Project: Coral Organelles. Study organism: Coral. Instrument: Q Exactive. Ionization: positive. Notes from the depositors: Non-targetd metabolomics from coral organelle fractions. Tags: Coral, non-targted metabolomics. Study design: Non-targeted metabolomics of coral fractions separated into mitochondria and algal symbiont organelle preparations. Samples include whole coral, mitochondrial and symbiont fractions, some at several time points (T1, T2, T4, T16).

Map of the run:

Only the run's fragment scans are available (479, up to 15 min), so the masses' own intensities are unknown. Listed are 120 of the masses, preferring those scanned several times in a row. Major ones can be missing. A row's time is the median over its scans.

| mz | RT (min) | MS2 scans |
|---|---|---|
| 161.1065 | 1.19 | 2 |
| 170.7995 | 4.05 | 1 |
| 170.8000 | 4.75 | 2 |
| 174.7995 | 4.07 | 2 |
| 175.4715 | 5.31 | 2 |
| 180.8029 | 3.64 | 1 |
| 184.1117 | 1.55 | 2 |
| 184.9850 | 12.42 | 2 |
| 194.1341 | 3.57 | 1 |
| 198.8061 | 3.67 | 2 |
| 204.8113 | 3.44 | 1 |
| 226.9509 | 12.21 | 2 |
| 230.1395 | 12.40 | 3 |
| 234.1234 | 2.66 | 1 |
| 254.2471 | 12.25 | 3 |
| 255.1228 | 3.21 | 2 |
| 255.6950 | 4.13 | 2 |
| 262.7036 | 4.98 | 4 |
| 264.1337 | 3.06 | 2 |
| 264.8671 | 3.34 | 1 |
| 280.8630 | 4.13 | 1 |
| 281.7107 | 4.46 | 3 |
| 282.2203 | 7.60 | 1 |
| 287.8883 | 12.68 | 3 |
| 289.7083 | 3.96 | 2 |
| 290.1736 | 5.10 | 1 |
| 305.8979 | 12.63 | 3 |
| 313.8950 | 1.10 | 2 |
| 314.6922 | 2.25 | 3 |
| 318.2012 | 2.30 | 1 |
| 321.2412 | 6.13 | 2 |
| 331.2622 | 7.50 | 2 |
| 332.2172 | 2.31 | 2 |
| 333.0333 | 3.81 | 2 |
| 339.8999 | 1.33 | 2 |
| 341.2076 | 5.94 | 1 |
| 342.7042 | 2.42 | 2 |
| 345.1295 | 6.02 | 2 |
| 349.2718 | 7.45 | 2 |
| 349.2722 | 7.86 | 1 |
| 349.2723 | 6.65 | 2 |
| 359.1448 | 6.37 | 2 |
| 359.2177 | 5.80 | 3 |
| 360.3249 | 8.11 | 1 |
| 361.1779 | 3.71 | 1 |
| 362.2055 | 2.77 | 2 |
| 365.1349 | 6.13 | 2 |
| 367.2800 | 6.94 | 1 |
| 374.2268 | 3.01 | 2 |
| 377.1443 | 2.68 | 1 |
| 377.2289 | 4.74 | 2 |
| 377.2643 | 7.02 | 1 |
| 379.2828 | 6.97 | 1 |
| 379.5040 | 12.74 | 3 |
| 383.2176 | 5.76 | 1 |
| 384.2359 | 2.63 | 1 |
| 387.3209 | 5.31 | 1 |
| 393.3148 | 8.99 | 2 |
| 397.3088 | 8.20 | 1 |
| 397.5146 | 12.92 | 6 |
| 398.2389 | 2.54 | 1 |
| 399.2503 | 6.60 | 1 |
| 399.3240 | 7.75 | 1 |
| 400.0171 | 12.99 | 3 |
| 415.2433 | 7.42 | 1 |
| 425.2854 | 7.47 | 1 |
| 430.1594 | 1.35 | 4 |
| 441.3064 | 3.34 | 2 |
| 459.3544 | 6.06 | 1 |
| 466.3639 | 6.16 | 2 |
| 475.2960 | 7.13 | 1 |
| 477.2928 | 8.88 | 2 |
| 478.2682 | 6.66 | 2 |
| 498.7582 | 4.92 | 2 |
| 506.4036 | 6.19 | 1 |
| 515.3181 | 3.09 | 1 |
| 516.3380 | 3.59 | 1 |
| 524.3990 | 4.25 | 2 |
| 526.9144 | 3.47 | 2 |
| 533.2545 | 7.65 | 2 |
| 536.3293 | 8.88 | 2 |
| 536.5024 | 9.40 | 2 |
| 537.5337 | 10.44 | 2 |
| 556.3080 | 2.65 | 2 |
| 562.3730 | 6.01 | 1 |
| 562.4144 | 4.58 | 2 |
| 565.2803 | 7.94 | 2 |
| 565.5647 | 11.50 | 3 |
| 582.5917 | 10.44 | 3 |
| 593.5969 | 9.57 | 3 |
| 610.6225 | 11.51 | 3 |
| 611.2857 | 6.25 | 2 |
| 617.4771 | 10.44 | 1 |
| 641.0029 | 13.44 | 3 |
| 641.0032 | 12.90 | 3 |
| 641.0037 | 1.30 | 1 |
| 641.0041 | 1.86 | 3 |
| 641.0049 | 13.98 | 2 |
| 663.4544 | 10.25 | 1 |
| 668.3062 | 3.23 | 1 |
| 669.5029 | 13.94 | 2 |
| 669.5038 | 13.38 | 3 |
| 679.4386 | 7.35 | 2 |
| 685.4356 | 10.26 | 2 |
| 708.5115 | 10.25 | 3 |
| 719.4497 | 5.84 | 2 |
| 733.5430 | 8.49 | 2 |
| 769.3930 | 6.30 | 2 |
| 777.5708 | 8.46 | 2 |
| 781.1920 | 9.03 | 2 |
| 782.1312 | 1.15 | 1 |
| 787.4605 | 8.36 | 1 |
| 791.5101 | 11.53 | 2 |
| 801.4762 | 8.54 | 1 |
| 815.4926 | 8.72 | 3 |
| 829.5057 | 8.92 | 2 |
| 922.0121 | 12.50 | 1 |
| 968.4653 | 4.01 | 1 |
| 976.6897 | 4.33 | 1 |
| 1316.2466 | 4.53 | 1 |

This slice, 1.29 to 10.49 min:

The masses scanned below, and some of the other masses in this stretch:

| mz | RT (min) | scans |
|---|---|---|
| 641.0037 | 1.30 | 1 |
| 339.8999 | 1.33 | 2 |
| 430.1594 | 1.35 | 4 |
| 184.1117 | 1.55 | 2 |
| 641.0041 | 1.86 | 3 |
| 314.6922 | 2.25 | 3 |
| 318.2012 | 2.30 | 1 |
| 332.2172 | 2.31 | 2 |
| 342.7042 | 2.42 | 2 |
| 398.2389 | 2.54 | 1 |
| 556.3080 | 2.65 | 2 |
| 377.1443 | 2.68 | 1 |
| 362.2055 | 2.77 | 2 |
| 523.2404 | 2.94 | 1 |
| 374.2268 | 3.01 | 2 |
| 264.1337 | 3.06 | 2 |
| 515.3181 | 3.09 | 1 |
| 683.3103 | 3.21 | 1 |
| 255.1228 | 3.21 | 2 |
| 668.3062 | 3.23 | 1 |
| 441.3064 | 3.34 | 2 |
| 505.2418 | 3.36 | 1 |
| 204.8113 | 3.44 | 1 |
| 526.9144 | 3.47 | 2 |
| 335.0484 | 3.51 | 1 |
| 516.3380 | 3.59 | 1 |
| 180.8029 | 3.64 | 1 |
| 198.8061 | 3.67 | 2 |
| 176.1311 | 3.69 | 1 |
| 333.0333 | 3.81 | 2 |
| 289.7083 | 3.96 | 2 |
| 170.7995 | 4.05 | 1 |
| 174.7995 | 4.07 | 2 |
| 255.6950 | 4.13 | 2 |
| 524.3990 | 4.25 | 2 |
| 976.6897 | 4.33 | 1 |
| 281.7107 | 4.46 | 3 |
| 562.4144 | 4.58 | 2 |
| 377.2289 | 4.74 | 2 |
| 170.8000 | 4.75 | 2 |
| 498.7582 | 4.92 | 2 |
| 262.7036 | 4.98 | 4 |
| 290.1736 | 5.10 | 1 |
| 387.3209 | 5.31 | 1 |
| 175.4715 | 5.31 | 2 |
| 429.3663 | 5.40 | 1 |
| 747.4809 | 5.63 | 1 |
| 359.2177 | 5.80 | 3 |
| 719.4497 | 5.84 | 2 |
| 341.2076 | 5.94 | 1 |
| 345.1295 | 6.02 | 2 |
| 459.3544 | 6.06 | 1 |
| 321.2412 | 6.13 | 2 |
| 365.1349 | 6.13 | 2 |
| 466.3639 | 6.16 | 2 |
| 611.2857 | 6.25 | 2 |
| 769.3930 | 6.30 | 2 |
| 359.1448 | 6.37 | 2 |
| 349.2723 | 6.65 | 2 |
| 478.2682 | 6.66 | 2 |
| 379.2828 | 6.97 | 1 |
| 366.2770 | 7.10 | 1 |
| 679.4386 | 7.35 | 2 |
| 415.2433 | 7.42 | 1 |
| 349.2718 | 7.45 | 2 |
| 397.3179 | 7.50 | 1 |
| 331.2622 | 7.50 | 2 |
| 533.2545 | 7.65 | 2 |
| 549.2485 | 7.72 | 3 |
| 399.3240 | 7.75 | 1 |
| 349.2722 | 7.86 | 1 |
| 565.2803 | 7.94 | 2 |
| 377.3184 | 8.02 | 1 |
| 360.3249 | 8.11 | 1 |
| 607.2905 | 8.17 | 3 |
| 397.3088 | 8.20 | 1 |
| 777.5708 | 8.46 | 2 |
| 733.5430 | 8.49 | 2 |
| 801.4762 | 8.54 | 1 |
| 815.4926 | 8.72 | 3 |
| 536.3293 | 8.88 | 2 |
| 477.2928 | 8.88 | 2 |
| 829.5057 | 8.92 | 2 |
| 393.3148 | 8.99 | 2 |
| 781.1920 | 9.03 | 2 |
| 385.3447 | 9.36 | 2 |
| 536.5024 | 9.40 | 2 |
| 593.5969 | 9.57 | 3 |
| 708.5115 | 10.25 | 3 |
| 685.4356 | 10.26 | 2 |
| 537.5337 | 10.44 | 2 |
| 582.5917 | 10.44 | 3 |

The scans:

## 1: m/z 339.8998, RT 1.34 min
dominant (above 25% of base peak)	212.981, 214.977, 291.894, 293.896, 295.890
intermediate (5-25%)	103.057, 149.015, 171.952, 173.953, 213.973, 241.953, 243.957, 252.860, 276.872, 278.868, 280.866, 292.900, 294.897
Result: Likely inorganic or metal-containing ion.

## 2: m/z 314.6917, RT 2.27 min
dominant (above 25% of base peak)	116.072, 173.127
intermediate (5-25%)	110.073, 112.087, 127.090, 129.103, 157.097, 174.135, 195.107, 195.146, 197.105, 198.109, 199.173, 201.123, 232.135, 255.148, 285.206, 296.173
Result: Low-mass fragments fit 112.087 C5H10N3+.

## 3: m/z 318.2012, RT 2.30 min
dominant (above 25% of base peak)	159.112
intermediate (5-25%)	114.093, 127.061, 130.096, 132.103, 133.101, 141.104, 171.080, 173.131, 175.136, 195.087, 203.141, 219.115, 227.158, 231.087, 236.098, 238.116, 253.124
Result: Low-mass fragments fit 133.101 C10H13+, 132.103 C6H14NO2+.

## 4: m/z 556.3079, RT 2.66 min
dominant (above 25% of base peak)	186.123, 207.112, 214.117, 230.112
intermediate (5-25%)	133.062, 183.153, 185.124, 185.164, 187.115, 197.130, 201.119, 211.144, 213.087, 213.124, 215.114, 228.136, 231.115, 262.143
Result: Not annotated.

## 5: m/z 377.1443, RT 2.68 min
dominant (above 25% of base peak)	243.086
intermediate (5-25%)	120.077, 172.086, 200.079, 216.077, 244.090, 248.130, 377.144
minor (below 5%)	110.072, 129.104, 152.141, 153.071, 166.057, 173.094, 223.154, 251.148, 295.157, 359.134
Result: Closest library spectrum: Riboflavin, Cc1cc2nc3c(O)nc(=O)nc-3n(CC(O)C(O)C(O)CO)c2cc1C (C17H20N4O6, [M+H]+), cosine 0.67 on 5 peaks; too weak to name it.

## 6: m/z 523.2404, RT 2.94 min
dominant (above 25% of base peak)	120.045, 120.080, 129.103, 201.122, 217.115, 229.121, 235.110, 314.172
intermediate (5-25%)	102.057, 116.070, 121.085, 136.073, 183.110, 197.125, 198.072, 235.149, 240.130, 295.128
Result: Tentative composition C24H35N4O9+. This spectrum alone may not be enough to confirm it.
Annotated peaks:
- m/z 235.149 C18H19+
- m/z 235.110 C15H13N3+•
- m/z 229.121 C13H15N3O+•
- m/z 198.072 C4H12N3O6+
- m/z 197.125 C5H17N4O4+
- m/z 129.103 C6H13N2O+
- m/z 120.080 C8H10N+
- m/z 120.045 C7H6NO+
Possible structures for C24H34N4O9 [M+H]+ (probability):
- CC(C)C(NC(=O)C(CCC(=O)O)NC(=O)C(Cc1ccccc1)NC(=O)C(N)CCC(=O)O)C(=O)O (in silico), p=0.16
- none of these, p=0.84

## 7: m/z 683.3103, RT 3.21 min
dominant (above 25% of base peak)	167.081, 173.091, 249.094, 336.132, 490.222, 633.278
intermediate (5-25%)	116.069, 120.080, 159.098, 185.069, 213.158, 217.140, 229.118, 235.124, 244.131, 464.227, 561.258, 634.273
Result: No confident match or formula.

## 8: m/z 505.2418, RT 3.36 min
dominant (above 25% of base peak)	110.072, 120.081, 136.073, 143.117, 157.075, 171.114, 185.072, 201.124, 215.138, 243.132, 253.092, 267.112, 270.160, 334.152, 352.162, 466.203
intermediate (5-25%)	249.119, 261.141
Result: Low-mass fragments fit 120.081 C8H10N+.

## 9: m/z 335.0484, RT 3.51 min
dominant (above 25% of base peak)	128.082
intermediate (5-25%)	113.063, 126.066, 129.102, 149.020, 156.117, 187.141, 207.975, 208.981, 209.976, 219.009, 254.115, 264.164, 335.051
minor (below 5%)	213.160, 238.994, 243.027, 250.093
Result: Low-mass fragments fit 129.102 C6H13N2O+, 128.082 C5H10N3O+, 126.066 C5H8N3O+.

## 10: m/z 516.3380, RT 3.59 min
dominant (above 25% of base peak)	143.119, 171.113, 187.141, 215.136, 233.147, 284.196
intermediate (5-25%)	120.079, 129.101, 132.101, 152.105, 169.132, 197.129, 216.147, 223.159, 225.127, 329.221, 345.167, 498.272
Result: C24H46N5O7+; most likely C24H45N5O7 as [M+H]+. No structure assigned. Likely class: Carboxylic acids and derivatives. A better scan would help confirm this.
Annotated peaks:
- m/z 284.196 C14H26N3O3+
- m/z 225.127 C16H17O+
- m/z 197.129 C10H17N2O2+
- m/z 171.113 C8H15N2O2+
- m/z 152.105 C7H12N4+•
- m/z 143.119 C7H15N2O+

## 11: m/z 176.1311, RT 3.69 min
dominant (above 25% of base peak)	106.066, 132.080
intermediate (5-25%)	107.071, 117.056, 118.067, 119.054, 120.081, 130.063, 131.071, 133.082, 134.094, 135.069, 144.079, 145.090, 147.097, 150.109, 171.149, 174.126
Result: Neutral losses: CH5N to 145.090. Low-mass fragments fit 120.081 C8H10N+, 106.066 C7H8N+.

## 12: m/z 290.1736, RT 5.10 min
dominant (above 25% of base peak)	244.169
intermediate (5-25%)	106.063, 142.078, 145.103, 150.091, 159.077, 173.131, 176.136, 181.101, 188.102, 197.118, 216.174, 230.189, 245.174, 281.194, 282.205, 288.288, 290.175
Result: Neutral losses: CH2O2 to 244.169, C2H2O3 to 216.174.

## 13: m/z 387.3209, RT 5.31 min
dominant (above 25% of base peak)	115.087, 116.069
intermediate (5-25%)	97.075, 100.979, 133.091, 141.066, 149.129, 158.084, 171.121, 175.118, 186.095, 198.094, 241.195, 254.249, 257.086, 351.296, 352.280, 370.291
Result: Low-mass fragments fit 149.129 C6H17N2O2+, 141.066 C6H9N2O2+, 115.087 C5H11N2O+.

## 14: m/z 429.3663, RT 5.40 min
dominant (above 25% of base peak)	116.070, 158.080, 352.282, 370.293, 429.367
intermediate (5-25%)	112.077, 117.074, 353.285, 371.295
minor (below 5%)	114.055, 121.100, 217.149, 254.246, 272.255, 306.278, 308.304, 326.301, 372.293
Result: Neutral losses: C3H9N to 370.293. Low-mass fragments fit 116.070 C5H10NO2+.

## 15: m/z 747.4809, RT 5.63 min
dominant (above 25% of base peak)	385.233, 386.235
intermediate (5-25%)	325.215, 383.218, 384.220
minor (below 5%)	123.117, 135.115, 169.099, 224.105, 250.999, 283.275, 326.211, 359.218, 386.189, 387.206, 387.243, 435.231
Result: Tentative composition C44H68NaO8+.

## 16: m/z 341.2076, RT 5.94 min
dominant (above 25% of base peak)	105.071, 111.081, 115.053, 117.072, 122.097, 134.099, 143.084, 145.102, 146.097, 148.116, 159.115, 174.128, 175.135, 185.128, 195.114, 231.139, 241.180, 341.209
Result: Low-mass fragments fit 174.128 C12H16N+, 146.097 C10H12N+, 122.097 C8H12N+.

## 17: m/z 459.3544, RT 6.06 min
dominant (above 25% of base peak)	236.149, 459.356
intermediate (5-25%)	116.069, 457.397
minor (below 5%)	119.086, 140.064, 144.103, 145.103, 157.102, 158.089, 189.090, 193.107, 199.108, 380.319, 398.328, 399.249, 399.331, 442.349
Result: Low-mass fragments fit 157.102 C12H13+, 119.086 C9H11+.

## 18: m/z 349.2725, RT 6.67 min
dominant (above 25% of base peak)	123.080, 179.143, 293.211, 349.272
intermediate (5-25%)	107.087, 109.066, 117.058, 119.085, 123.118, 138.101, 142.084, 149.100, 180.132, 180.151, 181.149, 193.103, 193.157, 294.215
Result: C22H37O3+; most likely C22H36O3 as [M+H]+. No structure assigned. A better scan would help confirm this.
Annotated peaks:
- m/z 349.272 precursor
- m/z 293.211 C18H29O3+ (loss of C4H8)
- m/z 179.143 C12H19O+
- m/z 123.118 C9H15+
- m/z 123.080 C8H11O+
- m/z 119.085 C9H11+
- m/z 109.066 C7H9O+

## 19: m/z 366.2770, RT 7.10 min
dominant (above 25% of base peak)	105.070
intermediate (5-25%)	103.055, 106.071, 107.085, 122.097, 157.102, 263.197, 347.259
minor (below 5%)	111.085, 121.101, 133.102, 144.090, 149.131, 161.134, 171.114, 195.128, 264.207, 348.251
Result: Ranked ion formulas (unconfirmed): C18H41NO4P+, score 0.36. Low-mass fragments fit 122.097 C8H12N+, 107.085 C8H11+, 105.070 C8H9+.

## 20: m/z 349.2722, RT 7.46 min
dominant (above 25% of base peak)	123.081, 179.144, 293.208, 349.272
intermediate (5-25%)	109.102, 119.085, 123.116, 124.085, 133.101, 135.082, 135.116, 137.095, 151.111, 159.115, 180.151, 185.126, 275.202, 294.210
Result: C22H37O3+; most likely C22H36O3 as [M+H]+. No structure assigned. A better scan would help confirm this.
Annotated peaks:
- m/z 349.272 precursor
- m/z 179.144 C12H19O+
- m/z 135.116 C10H15+
- m/z 133.101 C10H13+
- m/z 123.081 C8H11O+
- m/z 119.085 C9H11+

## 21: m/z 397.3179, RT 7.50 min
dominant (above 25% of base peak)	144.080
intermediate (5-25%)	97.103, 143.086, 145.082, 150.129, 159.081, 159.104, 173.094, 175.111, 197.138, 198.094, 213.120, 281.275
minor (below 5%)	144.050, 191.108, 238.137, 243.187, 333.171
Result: Low-mass fragments fit 144.080 C10H10N+, 143.086 C11H11+.

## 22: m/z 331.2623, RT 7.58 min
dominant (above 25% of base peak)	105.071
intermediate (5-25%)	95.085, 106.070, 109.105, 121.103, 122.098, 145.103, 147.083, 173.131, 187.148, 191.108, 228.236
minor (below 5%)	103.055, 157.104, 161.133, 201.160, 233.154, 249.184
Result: Tentative composition C22H35O2+. A better scan would help confirm this.

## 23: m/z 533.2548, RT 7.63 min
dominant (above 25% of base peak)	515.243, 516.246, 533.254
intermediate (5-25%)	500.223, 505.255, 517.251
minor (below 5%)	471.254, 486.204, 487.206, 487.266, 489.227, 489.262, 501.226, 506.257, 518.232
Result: Tentative composition C33H33N4O3+.
Annotated peaks:
- m/z 533.254 precursor
- m/z 515.243 C33H31N4O2+ (loss of H2O)
- m/z 500.223 C32H28N4O2+•

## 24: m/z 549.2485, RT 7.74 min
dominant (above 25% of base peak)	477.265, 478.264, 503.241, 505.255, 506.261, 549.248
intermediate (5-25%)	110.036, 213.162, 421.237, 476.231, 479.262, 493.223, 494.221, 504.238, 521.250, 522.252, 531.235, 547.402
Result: Tentative composition C32H37O8+.

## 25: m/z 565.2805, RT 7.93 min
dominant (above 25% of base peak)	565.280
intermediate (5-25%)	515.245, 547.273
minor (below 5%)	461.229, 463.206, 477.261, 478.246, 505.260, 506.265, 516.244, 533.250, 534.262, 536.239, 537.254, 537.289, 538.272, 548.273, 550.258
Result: Tentative composition C34H37N4O4+.

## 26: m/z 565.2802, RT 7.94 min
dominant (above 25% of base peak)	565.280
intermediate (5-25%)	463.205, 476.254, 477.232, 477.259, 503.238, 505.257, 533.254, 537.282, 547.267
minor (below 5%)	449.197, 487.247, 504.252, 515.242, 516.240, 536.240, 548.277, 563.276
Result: Tentative composition C33H41O8+.

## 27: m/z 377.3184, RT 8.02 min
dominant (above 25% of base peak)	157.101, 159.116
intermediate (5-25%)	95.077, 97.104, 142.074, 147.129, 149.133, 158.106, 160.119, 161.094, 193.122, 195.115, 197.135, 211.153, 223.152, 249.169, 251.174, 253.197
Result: Low-mass fragments fit 157.101 C12H13+, 149.133 C11H17+.

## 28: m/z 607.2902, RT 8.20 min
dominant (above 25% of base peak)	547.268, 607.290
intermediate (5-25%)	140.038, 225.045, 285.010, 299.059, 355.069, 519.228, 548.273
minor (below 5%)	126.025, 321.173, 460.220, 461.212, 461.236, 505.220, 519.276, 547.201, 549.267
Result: Tentative composition C36H39N4O5+. A better scan would help confirm this.

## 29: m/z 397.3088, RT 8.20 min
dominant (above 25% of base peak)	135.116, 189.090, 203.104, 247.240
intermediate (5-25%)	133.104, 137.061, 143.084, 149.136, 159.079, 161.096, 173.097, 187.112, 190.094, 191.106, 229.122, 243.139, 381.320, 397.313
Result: Tentative composition C27H41O2+. A better scan would help confirm this.
Annotated peaks:
- m/z 397.313 precursor
- m/z 229.122 C15H17O2+
- m/z 191.106 C12H15O2+
- m/z 189.090 C12H13O2+
- m/z 187.112 C13H15O+
- m/z 173.097 C12H13O+
- m/z 161.096 C11H13O+
- m/z 137.061 C8H9O2+

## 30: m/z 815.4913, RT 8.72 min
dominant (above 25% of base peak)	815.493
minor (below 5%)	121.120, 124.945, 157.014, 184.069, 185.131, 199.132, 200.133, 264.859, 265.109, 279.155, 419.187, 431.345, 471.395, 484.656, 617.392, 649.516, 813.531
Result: Tentative composition C44H72NaO12+. A better scan would help confirm this.

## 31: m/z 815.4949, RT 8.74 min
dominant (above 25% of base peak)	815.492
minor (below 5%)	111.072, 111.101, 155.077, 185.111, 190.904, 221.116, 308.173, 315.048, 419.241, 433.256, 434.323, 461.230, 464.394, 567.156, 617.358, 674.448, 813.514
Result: Tentative composition C44H72NaO12+. A better scan would help confirm this.

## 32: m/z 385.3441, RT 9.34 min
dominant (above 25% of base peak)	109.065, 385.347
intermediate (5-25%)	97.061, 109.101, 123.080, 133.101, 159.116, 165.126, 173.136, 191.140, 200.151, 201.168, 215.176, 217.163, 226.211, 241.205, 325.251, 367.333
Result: Ranked ion formulas (unconfirmed): C22H45N2O3+, score 0.50. The first would be C22H44N2O3 as [M+H]+. Assuming C22H45N2O3+: assigned product ions: 367.333 C22H43N2O2+, 215.176 C11H23N2O2+, 191.140 C8H19N2O3+, 159.116 C12H15+, 133.101 C10H13+, 123.080 C8H11O+, 109.101 C8H13+, 109.065 C7H9O+. Neutral losses: H2O to 367.333.

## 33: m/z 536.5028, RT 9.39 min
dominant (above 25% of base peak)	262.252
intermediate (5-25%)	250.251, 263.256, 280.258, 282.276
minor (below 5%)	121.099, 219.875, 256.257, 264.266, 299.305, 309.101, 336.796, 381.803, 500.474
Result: Tentatively the lipid Cer 34:2;O2 (C34H65NO3, [M+H]+). A better scan would help confirm this.
Annotated peaks:
- m/z 262.252 C18H32N+

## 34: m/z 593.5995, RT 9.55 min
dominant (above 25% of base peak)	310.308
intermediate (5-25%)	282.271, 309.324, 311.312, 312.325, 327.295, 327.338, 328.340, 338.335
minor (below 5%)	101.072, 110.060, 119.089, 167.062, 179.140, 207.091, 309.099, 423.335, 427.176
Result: Tentative composition C38H77N2O2+. A better scan would help confirm this.

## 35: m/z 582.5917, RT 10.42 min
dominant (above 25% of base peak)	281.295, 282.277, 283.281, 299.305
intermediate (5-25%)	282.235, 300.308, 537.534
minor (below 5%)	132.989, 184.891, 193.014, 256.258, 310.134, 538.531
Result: Tentative composition C36H76N3O2+. A better scan would help confirm this.

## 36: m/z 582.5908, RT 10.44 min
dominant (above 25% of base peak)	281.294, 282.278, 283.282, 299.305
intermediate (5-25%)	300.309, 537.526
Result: Tentative composition C36H76N3O2+.

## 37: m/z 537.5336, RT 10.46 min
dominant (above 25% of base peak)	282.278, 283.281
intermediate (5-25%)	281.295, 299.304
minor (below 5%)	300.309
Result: [M+H]+ of C34H68N2O2; a weak lead is N-[2-(hexadecanoylamino)ethyl]hexadecanamide, CCCCCCCCCCCCCCCC(=O)NCCNC(=O)CCCCCCCCCCCCCCC or something close to it. Likely class: Fatty Acyls.
Annotated peaks:
- m/z 282.278 C18H36NO+
- m/z 281.295 C18H37N2+

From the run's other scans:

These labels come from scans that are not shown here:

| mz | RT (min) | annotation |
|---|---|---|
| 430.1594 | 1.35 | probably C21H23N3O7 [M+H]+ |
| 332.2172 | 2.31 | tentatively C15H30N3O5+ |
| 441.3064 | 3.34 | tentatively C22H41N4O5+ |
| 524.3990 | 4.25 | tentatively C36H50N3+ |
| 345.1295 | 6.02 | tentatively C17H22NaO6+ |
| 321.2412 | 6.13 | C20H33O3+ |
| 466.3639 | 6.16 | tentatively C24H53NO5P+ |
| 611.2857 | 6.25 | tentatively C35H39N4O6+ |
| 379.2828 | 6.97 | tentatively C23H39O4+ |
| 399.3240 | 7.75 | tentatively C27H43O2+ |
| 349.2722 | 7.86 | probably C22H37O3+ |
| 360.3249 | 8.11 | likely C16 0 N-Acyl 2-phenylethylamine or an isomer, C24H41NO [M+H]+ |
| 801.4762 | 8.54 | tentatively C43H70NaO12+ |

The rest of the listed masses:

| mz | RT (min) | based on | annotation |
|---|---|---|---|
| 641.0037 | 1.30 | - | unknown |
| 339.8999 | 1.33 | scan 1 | probably an inorganic or metal-containing ion |
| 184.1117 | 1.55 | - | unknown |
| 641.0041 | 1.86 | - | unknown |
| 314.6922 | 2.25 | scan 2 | unknown |
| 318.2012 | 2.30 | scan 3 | unknown |
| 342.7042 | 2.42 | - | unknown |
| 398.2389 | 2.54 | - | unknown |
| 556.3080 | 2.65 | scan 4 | unknown |
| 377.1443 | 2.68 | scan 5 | unknown |
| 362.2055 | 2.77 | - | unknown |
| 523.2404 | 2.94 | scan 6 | tentatively C24H35N4O9+ |
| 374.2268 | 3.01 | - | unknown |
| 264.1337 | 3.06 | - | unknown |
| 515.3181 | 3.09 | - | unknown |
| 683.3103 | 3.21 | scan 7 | unknown |
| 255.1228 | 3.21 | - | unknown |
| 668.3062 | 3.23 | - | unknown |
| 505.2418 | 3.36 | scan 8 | unknown |
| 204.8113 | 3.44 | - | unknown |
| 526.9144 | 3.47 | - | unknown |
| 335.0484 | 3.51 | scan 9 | unknown |
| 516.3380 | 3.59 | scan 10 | probably C24H45N5O7 [M+H]+ |
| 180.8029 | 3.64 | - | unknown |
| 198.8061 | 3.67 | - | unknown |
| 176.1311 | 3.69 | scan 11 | unknown |
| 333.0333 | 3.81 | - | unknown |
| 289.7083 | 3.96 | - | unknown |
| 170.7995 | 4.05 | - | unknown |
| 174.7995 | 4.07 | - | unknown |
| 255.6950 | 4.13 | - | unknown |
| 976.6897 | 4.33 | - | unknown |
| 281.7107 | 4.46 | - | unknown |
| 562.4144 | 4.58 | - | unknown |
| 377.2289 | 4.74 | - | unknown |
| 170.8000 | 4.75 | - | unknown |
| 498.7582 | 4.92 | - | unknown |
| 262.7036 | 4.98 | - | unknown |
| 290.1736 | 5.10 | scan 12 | unknown |
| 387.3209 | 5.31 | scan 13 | unknown |
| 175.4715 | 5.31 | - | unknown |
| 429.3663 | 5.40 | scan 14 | unknown |
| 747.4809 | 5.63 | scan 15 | tentatively C44H68NaO8+ |
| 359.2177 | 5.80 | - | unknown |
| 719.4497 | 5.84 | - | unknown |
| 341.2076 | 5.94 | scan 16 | unknown |
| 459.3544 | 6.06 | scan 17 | unknown |
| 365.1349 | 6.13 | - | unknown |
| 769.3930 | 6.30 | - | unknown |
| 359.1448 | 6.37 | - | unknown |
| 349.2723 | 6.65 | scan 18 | probably C22H36O3 [M+H]+ |
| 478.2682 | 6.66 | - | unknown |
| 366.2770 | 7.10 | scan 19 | unknown |
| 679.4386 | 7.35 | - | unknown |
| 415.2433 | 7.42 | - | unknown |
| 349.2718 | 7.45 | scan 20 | probably C22H36O3 [M+H]+ |
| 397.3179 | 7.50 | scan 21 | unknown |
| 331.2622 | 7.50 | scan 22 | tentatively C22H35O2+ |
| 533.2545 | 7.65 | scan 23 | tentatively C33H33N4O3+ |
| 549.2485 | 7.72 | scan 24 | tentatively C32H37O8+ |
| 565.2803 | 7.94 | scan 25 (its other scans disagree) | tentatively C34H37N4O4+ |
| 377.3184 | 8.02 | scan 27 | unknown |
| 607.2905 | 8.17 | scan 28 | tentatively C36H39N4O5+ |
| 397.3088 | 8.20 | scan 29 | tentatively C27H41O2+ |
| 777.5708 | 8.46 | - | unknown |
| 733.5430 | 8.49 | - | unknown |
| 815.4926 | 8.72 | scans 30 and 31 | tentatively C44H72NaO12+ |
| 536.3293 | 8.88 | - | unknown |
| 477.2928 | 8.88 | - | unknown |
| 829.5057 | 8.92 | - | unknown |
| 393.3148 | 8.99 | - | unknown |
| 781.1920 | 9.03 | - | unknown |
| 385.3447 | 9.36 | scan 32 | unknown |
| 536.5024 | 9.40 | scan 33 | tentatively Cer 34:2;O2, C34H65NO3 [M+H]+ |
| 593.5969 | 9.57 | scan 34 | tentatively C38H77N2O2+ |
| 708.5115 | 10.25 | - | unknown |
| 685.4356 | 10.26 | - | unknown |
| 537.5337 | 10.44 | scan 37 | tentatively N-[2-(hexadecanoylamino)ethyl]hexadecanamide or an isomer, C34H68N2O2 [M+H]+, usually a lab contaminant |
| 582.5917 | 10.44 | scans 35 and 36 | tentatively C36H76N3O2+ |